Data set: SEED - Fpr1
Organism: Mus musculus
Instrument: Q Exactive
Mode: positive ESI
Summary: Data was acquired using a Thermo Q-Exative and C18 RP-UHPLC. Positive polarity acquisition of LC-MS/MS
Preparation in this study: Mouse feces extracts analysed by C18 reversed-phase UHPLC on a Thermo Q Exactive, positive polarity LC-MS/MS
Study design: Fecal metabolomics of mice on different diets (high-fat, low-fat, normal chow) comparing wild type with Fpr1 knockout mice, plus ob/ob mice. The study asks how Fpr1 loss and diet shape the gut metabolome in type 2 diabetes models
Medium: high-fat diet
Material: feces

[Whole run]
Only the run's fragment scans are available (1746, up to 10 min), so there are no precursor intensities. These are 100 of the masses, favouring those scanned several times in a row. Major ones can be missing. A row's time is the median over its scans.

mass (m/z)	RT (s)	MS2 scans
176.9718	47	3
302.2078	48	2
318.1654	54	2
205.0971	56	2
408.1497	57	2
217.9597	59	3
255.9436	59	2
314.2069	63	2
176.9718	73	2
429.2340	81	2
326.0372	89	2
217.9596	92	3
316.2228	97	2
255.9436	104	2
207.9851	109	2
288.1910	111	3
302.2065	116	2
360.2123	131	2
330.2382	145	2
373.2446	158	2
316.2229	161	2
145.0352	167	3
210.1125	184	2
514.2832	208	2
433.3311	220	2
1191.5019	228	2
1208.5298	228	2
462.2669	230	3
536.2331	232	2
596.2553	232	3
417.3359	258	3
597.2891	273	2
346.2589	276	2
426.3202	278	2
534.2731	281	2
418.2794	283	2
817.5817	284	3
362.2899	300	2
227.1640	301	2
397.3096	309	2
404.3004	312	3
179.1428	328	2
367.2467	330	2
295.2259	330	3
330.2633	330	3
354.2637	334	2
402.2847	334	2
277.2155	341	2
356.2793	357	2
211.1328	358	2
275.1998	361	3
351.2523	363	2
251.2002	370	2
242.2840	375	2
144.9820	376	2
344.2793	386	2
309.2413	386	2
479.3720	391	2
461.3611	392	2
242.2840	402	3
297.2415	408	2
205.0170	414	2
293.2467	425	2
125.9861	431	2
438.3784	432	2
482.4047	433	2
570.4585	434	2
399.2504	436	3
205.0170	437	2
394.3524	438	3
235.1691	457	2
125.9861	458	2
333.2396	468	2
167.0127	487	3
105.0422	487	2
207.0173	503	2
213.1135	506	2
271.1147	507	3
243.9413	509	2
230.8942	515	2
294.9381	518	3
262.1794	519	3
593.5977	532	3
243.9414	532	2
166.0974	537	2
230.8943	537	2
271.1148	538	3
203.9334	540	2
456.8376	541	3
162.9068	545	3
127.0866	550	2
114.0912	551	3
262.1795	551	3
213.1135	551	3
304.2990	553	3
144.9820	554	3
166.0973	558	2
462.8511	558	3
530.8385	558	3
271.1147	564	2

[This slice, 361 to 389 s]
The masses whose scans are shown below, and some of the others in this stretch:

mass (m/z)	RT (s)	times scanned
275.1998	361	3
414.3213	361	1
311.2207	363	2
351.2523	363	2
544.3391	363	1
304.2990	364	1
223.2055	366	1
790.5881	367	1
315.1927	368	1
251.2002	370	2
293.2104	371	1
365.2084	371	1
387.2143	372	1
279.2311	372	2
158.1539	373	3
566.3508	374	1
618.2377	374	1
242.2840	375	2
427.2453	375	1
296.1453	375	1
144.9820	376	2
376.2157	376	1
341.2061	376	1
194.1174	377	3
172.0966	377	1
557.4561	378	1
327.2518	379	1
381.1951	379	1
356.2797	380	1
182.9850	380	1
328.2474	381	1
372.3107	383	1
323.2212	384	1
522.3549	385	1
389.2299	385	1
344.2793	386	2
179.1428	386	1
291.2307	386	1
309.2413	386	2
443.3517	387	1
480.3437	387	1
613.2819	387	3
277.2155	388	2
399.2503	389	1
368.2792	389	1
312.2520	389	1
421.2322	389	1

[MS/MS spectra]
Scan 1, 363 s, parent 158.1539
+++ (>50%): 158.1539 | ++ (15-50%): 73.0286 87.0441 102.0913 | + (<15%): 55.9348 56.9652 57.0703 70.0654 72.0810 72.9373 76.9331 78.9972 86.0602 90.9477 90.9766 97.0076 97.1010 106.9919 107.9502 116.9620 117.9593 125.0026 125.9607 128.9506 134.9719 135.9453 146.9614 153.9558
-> Likely formula C9H19NO ([M+H]+, ion C9H20NO+).

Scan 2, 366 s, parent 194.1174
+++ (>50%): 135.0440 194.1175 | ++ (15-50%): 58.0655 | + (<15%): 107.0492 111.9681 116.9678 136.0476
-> Tentatively (4-carboxyphenyl)methyl-trimethylazanium, C[N+](C)(C)Cc1ccc(C(=O)O)cc1 (C11H16NO2, [M]+). Estimated probability 0.58.
Peaks: m/z 194.1175 C11H16NO2+ (precursor); m/z 135.0440 C8H7O2+; m/z 107.0492 C7H7O+; m/z 58.0655 C3H8N+
Ranked candidates for C11H16NO2 [M]+: (4-carboxyphenyl)methyl-trimethylazanium, C[N+](C)(C)Cc1ccc(C(=O)O)cc1, p=58%; (3-carboxyphenyl)methyl-trimethylazanium, C[N+](C)(C)Cc1cccc(C(=O)O)c1, p=6%; other, p=36%

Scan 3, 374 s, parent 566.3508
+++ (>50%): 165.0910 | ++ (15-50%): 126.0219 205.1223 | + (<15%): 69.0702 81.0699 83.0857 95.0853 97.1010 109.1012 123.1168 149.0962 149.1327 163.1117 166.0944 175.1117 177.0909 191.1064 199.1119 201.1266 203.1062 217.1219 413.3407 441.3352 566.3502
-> Best ion formula, uncertain: C31H52NO6S+. Estimated probability 0.80.
Peaks: m/z 566.3502 C31H52NO6S+ (precursor); m/z 441.3352 C29H45O3+; m/z 205.1223 C13H17O2+; m/z 203.1062 C13H15O2+; m/z 199.1119 C14H15O+; m/z 191.1064 C12H15O2+; m/z 177.0909 C11H13O2+; m/z 175.1117 C12H15O+; m/z 165.0910 C10H13O2+; m/z 149.0962 C10H13O+; m/z 126.0219 C2H8NO3S+; m/z 95.0853 C7H11+; m/z 81.0699 C6H9+

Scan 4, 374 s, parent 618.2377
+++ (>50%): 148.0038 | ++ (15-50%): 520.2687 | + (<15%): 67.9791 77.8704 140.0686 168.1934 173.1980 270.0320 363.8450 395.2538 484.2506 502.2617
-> [M+Na]+ of C26H45NO10S2; a weak lead is 3-Sulfocholyltaurine, CC(CCC(=O)NCCS(=O)(=O)O)C1CCC2C3C(O)CC4CC(OS(=O)(=O)O)CCC4(C)C3CC(O)C12C or something close to it. Estimated probability 0.51.
Peaks: m/z 520.2687 C26H43NNaO6S+; m/z 140.0686 C5H11NNaO2+
Ranked candidates for C26H45NO10S2 [M+Na]+: 3-Sulfocholyltaurine, CC(CCC(=O)NCCS(=O)(=O)O)C1CCC2C3C(O)CC4CC(OS(=O)(=O)O)CCC4(C)C3CC(O)C12C, p=13%; CC(CCC(=O)NCCS(=O)(=O)O)C1CCC2C3C(OS(=O)(=O)O)CC4CC(O)CCC4(C)C3CC(O)C12C, p=9%; CC(CCC(=O)NCCS(=O)(=O)O)C1CCC2C3C(OS(=O)(=O)O)C(O)C4CC(O)CCC4(C)C3CCC12C, p=7%; other, p=71%

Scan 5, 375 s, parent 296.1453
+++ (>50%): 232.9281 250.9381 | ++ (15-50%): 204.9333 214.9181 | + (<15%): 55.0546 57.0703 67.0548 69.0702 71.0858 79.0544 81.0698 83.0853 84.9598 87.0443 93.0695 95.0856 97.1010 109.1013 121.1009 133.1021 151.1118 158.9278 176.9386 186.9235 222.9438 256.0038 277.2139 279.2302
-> Low-mass fragments fit 121.1009 C9H13+, 109.1013 C8H13+, 97.1010 C7H13+, 95.0856 C7H11+, 83.0853 C6H11+, 81.0698 C6H9+, 71.0858 C5H11+, 69.0702 C5H9+, 67.0548 C5H7+, 57.0703 C4H9+.

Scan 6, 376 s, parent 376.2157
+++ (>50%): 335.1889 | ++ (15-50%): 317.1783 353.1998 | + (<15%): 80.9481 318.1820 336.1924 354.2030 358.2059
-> No confident match or formula.

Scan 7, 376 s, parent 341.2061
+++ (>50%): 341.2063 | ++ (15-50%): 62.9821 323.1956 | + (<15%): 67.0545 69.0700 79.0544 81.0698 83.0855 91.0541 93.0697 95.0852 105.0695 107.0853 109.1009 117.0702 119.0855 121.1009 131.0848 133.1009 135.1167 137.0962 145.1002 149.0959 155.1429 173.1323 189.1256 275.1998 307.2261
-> Losses from the precursor: H2O to 323.1956. Low-mass fragments fit 149.0959 C10H13O+, 137.0962 C9H13O+, 133.1009 C10H13+, 121.1009 C9H13+, 119.0855 C9H11+, 109.1009 C8H13+, 107.0853 C8H11+, 105.0695 C8H9+, 95.0852 C7H11+, 93.0697 C7H9+, 91.0541 C7H7+, 83.0855 C6H11+, 81.0698 C6H9+, 79.0544 C6H7+, 69.0700 C5H9+, 67.0545 C5H7+.

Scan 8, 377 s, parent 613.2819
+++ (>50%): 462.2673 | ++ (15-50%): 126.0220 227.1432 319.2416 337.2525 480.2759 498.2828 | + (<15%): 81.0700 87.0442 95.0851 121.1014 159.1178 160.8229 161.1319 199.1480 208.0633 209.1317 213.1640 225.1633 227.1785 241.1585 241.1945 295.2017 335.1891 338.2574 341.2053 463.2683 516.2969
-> Composition C26H49N2O10S2+; not identified further. Estimated probability 0.99.
Peaks: m/z 498.2828 C26H42O9+•; m/z 335.1891 C16H31O5S+; m/z 227.1785 C17H23+; m/z 227.1432 C16H19O+; m/z 208.0633 C7H14NO4S+; m/z 199.1480 C15H19+; m/z 126.0220 C2H8NO3S+; m/z 87.0442 C4H7O2+

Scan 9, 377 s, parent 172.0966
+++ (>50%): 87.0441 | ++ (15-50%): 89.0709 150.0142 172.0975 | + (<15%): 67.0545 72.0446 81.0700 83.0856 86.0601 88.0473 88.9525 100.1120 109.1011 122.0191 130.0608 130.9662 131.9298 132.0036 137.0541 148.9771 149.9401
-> Best ion formula, uncertain: C8H14NO3+. Estimated probability 0.72.
Peaks: m/z 172.0975 C8H14NO3+ (precursor); m/z 87.0441 C4H7O2+; m/z 72.0446 C3H6NO+; m/z 67.0545 C5H7+

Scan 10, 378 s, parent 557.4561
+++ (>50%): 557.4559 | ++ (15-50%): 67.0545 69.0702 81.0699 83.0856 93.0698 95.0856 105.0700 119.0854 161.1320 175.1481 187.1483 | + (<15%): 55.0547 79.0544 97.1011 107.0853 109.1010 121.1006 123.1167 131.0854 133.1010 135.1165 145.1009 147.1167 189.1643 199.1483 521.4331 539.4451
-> Composition C36H61O4+; not identified further. Estimated probability 1.00.
Peaks: m/z 557.4559 C36H61O4+ (precursor); m/z 539.4451 C36H59O3+; m/z 521.4331 C36H57O2+; m/z 199.1483 C15H19+; m/z 189.1643 C14H21+; m/z 187.1483 C14H19+; m/z 175.1481 C13H19+; m/z 161.1320 C12H17+; m/z 147.1167 C11H15+; m/z 145.1009 C11H13+; m/z 135.1165 C10H15+; m/z 133.1010 C10H13+; m/z 131.0854 C10H11+; m/z 123.1167 C9H15+; m/z 121.1006 C9H13+; m/z 119.0854 C9H11+; m/z 109.1010 C8H13+; m/z 107.0853 C8H11+; m/z 105.0700 C8H9+; m/z 97.1011 C7H13+; m/z 95.0856 C7H11+; m/z 93.0698 C7H9+; m/z 83.0856 C6H11+; m/z 81.0699 C6H9+; m/z 79.0544 C6H7+; m/z 69.0702 C5H9+; m/z 67.0545 C5H7+; m/z 55.0547 C4H7+

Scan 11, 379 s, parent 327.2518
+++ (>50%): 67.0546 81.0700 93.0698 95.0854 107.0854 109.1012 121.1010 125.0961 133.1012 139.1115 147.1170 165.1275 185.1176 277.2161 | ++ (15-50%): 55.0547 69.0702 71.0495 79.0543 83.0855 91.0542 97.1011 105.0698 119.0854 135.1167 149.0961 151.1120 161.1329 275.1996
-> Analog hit: FA 18:1;O2 | [M+H]+ | delta +12.0000 | +C. Likely C19H34O4, observed as [M+H]+. The scaffold is a hypothesis.
Peaks: m/z 165.1275 C11H17O+; m/z 161.1329 C12H17+; m/z 151.1120 C10H15O+; m/z 147.1170 C11H15+; m/z 139.1115 C9H15O+; m/z 135.1167 C10H15+; m/z 133.1012 C10H13+; m/z 125.0961 C8H13O+; m/z 121.1010 C9H13+; m/z 119.0854 C9H11+; m/z 109.1012 C8H13+; m/z 107.0854 C8H11+; m/z 105.0698 C8H9+; m/z 97.1011 C7H13+; m/z 95.0854 C7H11+; m/z 93.0698 C7H9+; m/z 91.0542 C7H7+; m/z 83.0855 C6H11+; m/z 81.0700 C6H9+; m/z 79.0543 C6H7+; m/z 71.0495 C4H7O+; m/z 69.0702 C5H9+; m/z 67.0546 C5H7+; m/z 55.0547 C4H7+

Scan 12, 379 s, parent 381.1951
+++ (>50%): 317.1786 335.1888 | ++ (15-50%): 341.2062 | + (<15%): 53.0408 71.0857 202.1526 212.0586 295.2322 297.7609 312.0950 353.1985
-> Losses from the precursor: CH2O2 to 335.1888, CH2O2 + H2O to 317.1786. Low-mass fragments fit 71.0857 C5H11+.

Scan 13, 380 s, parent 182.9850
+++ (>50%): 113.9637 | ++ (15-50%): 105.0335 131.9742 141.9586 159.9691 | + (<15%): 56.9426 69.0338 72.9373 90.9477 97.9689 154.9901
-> Reads as inorganic or metal-containing ion. Estimated probability 0.80.

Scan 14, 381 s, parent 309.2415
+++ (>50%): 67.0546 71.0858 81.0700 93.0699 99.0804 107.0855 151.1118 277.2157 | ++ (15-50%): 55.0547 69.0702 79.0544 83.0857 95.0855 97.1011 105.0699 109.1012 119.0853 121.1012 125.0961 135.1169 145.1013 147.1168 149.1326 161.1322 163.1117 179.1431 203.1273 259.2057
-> Composition C19H33O3+; not identified further. Estimated probability 1.00. Likely class: Fatty Acyls.
Peaks: m/z 277.2157 C18H29O2+; m/z 259.2057 C18H27O+; m/z 179.1431 C12H19O+; m/z 163.1117 C11H15O+; m/z 161.1322 C12H17+; m/z 151.1118 C10H15O+; m/z 149.1326 C11H17+; m/z 147.1168 C11H15+; m/z 145.1013 C11H13+; m/z 135.1169 C10H15+; m/z 125.0961 C8H13O+; m/z 121.1012 C9H13+; m/z 119.0853 C9H11+; m/z 109.1012 C8H13+; m/z 107.0855 C8H11+; m/z 105.0699 C8H9+; m/z 99.0804 C6H11O+; m/z 97.1011 C7H13+; m/z 95.0855 C7H11+; m/z 93.0699 C7H9+; m/z 83.0857 C6H11+; m/z 81.0700 C6H9+; m/z 79.0544 C6H7+; m/z 71.0858 C5H11+; m/z 69.0702 C5H9+; m/z 67.0546 C5H7+; m/z 55.0547 C4H7+

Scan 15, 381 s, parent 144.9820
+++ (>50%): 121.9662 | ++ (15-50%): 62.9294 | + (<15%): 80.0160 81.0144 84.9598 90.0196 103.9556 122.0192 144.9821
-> Reads as inorganic or metal-containing ion. Estimated probability 0.80.

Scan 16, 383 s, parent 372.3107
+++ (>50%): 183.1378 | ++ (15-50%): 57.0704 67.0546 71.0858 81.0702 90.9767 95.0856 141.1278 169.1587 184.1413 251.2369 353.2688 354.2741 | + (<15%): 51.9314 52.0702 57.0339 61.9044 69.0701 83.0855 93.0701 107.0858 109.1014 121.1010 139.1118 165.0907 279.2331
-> Best ion formula, uncertain: C21H42NO4+. Estimated probability 0.72.
Peaks: m/z 251.2369 C17H31O+; m/z 183.1378 C11H19O2+; m/z 169.1587 C11H21O+; m/z 165.0907 C10H13O2+; m/z 141.1278 C9H17O+; m/z 139.1118 C9H15O+; m/z 121.1010 C9H13+; m/z 109.1014 C8H13+; m/z 107.0858 C8H11+; m/z 95.0856 C7H11+; m/z 93.0701 C7H9+; m/z 83.0855 C6H11+; m/z 81.0702 C6H9+; m/z 71.0858 C5H11+; m/z 69.0701 C5H9+; m/z 67.0546 C5H7+; m/z 57.0704 C4H9+; m/z 57.0339 C3H5O+

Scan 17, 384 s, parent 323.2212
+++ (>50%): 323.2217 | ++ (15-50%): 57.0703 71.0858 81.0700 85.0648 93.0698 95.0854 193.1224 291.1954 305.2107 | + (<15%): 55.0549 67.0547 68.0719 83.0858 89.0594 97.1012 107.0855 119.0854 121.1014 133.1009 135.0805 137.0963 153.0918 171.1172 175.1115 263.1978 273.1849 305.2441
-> Composition C19H31O4+; not identified further. Estimated probability 0.99.
Peaks: m/z 323.2217 C19H31O4+ (precursor); m/z 305.2107 C19H29O3+; m/z 291.1954 C18H27O3+; m/z 273.1849 C18H25O2+; m/z 193.1224 C12H17O2+; m/z 175.1115 C12H15O+; m/z 171.1172 C13H15+; m/z 153.0918 C9H13O2+; m/z 137.0963 C9H13O+; m/z 135.0805 C9H11O+; m/z 133.1009 C10H13+; m/z 121.1014 C9H13+; m/z 119.0854 C9H11+; m/z 107.0855 C8H11+; m/z 97.1012 C7H13+; m/z 95.0854 C7H11+; m/z 93.0698 C7H9+; m/z 85.0648 C5H9O+; m/z 83.0858 C6H11+; m/z 81.0700 C6H9+; m/z 71.0858 C5H11+; m/z 67.0547 C5H7+; m/z 57.0703 C4H9+; m/z 55.0549 C4H7+

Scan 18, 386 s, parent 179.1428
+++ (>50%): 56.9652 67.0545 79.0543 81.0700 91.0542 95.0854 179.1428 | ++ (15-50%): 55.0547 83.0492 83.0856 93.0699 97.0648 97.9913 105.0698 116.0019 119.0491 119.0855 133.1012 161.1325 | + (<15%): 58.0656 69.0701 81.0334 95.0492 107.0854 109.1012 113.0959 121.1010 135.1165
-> Composition C12H19O+; not identified further. Estimated probability 0.99.
Peaks: m/z 179.1428 C12H19O+ (precursor); m/z 161.1325 C12H17+; m/z 135.1165 C10H15+; m/z 133.1012 C10H13+; m/z 121.1010 C9H13+; m/z 119.0855 C9H11+; m/z 113.0959 C7H13O+; m/z 109.1012 C8H13+; m/z 107.0854 C8H11+; m/z 105.0698 C8H9+; m/z 97.0648 C6H9O+; m/z 95.0854 C7H11+; m/z 95.0492 C6H7O+; m/z 93.0699 C7H9+; m/z 91.0542 C7H7+; m/z 83.0856 C6H11+; m/z 83.0492 C5H7O+; m/z 81.0700 C6H9+; m/z 81.0334 C5H5O+; m/z 79.0543 C6H7+; m/z 69.0701 C5H9+; m/z 67.0545 C5H7+; m/z 55.0547 C4H7+

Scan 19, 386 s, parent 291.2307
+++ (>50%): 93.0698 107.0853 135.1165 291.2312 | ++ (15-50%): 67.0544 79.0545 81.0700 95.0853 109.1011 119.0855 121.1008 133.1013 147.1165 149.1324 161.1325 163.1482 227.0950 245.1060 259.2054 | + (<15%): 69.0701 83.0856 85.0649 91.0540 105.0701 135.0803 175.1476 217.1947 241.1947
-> Composition C19H31O2+; not identified further. Estimated probability 1.00.
Peaks: m/z 291.2312 C19H31O2+ (precursor); m/z 259.2054 C18H27O+; m/z 241.1947 C18H25+; m/z 217.1947 C16H25+; m/z 175.1476 C13H19+; m/z 163.1482 C12H19+; m/z 161.1325 C12H17+; m/z 149.1324 C11H17+; m/z 147.1165 C11H15+; m/z 135.1165 C10H15+; m/z 135.0803 C9H11O+; m/z 133.1013 C10H13+; m/z 121.1008 C9H13+; m/z 119.0855 C9H11+; m/z 109.1011 C8H13+; m/z 107.0853 C8H11+; m/z 105.0701 C8H9+; m/z 95.0853 C7H11+; m/z 93.0698 C7H9+; m/z 91.0540 C7H7+; m/z 85.0649 C5H9O+; m/z 83.0856 C6H11+; m/z 81.0700 C6H9+; m/z 79.0545 C6H7+; m/z 69.0701 C5H9+; m/z 67.0544 C5H7+

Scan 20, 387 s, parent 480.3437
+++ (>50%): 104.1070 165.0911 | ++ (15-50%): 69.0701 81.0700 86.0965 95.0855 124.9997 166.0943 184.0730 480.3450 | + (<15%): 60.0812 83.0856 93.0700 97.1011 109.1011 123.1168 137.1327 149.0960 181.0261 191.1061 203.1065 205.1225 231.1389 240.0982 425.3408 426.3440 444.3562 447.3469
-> Likely formula C24H50NO6P ([M+H]+, ion C24H51NO6P+). Estimated probability 0.96.
Peaks: m/z 480.3450 C24H51NO6P+ (precursor); m/z 205.1225 C13H17O2+; m/z 203.1065 C13H15O2+; m/z 191.1061 C12H15O2+; m/z 184.0730 C5H15NO4P+; m/z 181.0261 C5H10O5P+; m/z 165.0911 C10H13O2+; m/z 149.0960 C10H13O+; m/z 137.1327 C10H17+; m/z 124.9997 C2H6O4P+; m/z 123.1168 C9H15+; m/z 109.1011 C8H13+; m/z 104.1070 C5H14NO+; m/z 97.1011 C7H13+; m/z 95.0855 C7H11+; m/z 86.0965 C5H12N+; m/z 83.0856 C6H11+; m/z 81.0700 C6H9+; m/z 69.0701 C5H9+; m/z 60.0812 C3H10N+

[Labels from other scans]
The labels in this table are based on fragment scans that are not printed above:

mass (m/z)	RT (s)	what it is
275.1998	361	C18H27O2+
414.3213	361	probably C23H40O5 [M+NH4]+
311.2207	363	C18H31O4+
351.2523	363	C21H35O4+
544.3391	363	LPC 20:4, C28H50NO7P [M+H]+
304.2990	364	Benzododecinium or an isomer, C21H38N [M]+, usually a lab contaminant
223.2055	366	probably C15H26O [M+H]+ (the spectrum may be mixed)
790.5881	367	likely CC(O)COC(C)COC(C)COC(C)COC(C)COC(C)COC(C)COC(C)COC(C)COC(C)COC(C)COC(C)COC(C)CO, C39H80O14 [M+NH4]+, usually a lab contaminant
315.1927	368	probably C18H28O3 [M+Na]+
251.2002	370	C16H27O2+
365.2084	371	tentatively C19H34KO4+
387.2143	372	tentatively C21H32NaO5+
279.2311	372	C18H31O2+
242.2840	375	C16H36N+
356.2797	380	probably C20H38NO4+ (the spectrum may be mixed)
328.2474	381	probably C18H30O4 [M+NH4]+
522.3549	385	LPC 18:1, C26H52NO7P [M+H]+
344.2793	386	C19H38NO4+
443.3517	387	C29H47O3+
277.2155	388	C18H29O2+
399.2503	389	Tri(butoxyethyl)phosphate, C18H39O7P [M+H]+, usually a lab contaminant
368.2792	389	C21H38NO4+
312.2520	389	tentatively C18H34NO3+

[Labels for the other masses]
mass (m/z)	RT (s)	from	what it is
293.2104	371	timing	probably [M+H]+ of the molecule that gives 315.1927 (C18H28O3)
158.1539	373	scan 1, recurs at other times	probably C9H19NO [M+H]+ (perhaps background, or a peak's tail)
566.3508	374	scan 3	tentatively C31H52NO6S+
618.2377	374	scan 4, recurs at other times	tentatively 3-Sulfocholyltaurine or an isomer, C26H45NO10S2 [M+Na]+ (perhaps background, or a peak's tail)
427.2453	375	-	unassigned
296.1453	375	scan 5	unassigned
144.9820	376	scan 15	probably an inorganic or metal-containing ion
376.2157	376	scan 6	unassigned
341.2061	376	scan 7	unassigned
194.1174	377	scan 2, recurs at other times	tentatively (4-carboxyphenyl)methyl-trimethylazanium, C11H16NO2 [M]+, usually a lab contaminant (perhaps background, or a peak's tail)
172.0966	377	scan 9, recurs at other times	tentatively C8H14NO3+ (perhaps background, or a peak's tail)
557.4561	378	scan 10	C36H61O4+
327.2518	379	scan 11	probably C19H34O4 [M+H]+
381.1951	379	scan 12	unassigned
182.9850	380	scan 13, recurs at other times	probably an inorganic or metal-containing ion (perhaps background, or a peak's tail)
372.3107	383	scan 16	tentatively C21H42NO4+
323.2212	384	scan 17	C19H31O4+
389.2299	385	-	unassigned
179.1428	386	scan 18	C12H19O+
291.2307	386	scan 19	C19H31O2+
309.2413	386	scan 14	C19H33O3+
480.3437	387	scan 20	probably C24H50NO6P [M+H]+
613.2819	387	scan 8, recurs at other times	C26H49N2O10S2+ (perhaps background, or a peak's tail)
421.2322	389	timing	probably [M+Na]+ of the molecule that gives 399.2503 (Tri(butoxyethyl)phosphate), usually a lab contaminant

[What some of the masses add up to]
- At 368 s, 2 masses probably come from one molecule, C18H28O3: 315.1927 [M+Na]+ and 293.2104 [M+H]+.
- At 389 s, 2 masses probably come from one molecule, Tri(butoxyethyl)phosphate (C18H39O7P), usually a lab contaminant: 399.2503 [M+H]+ and 421.2322 [M+Na]+.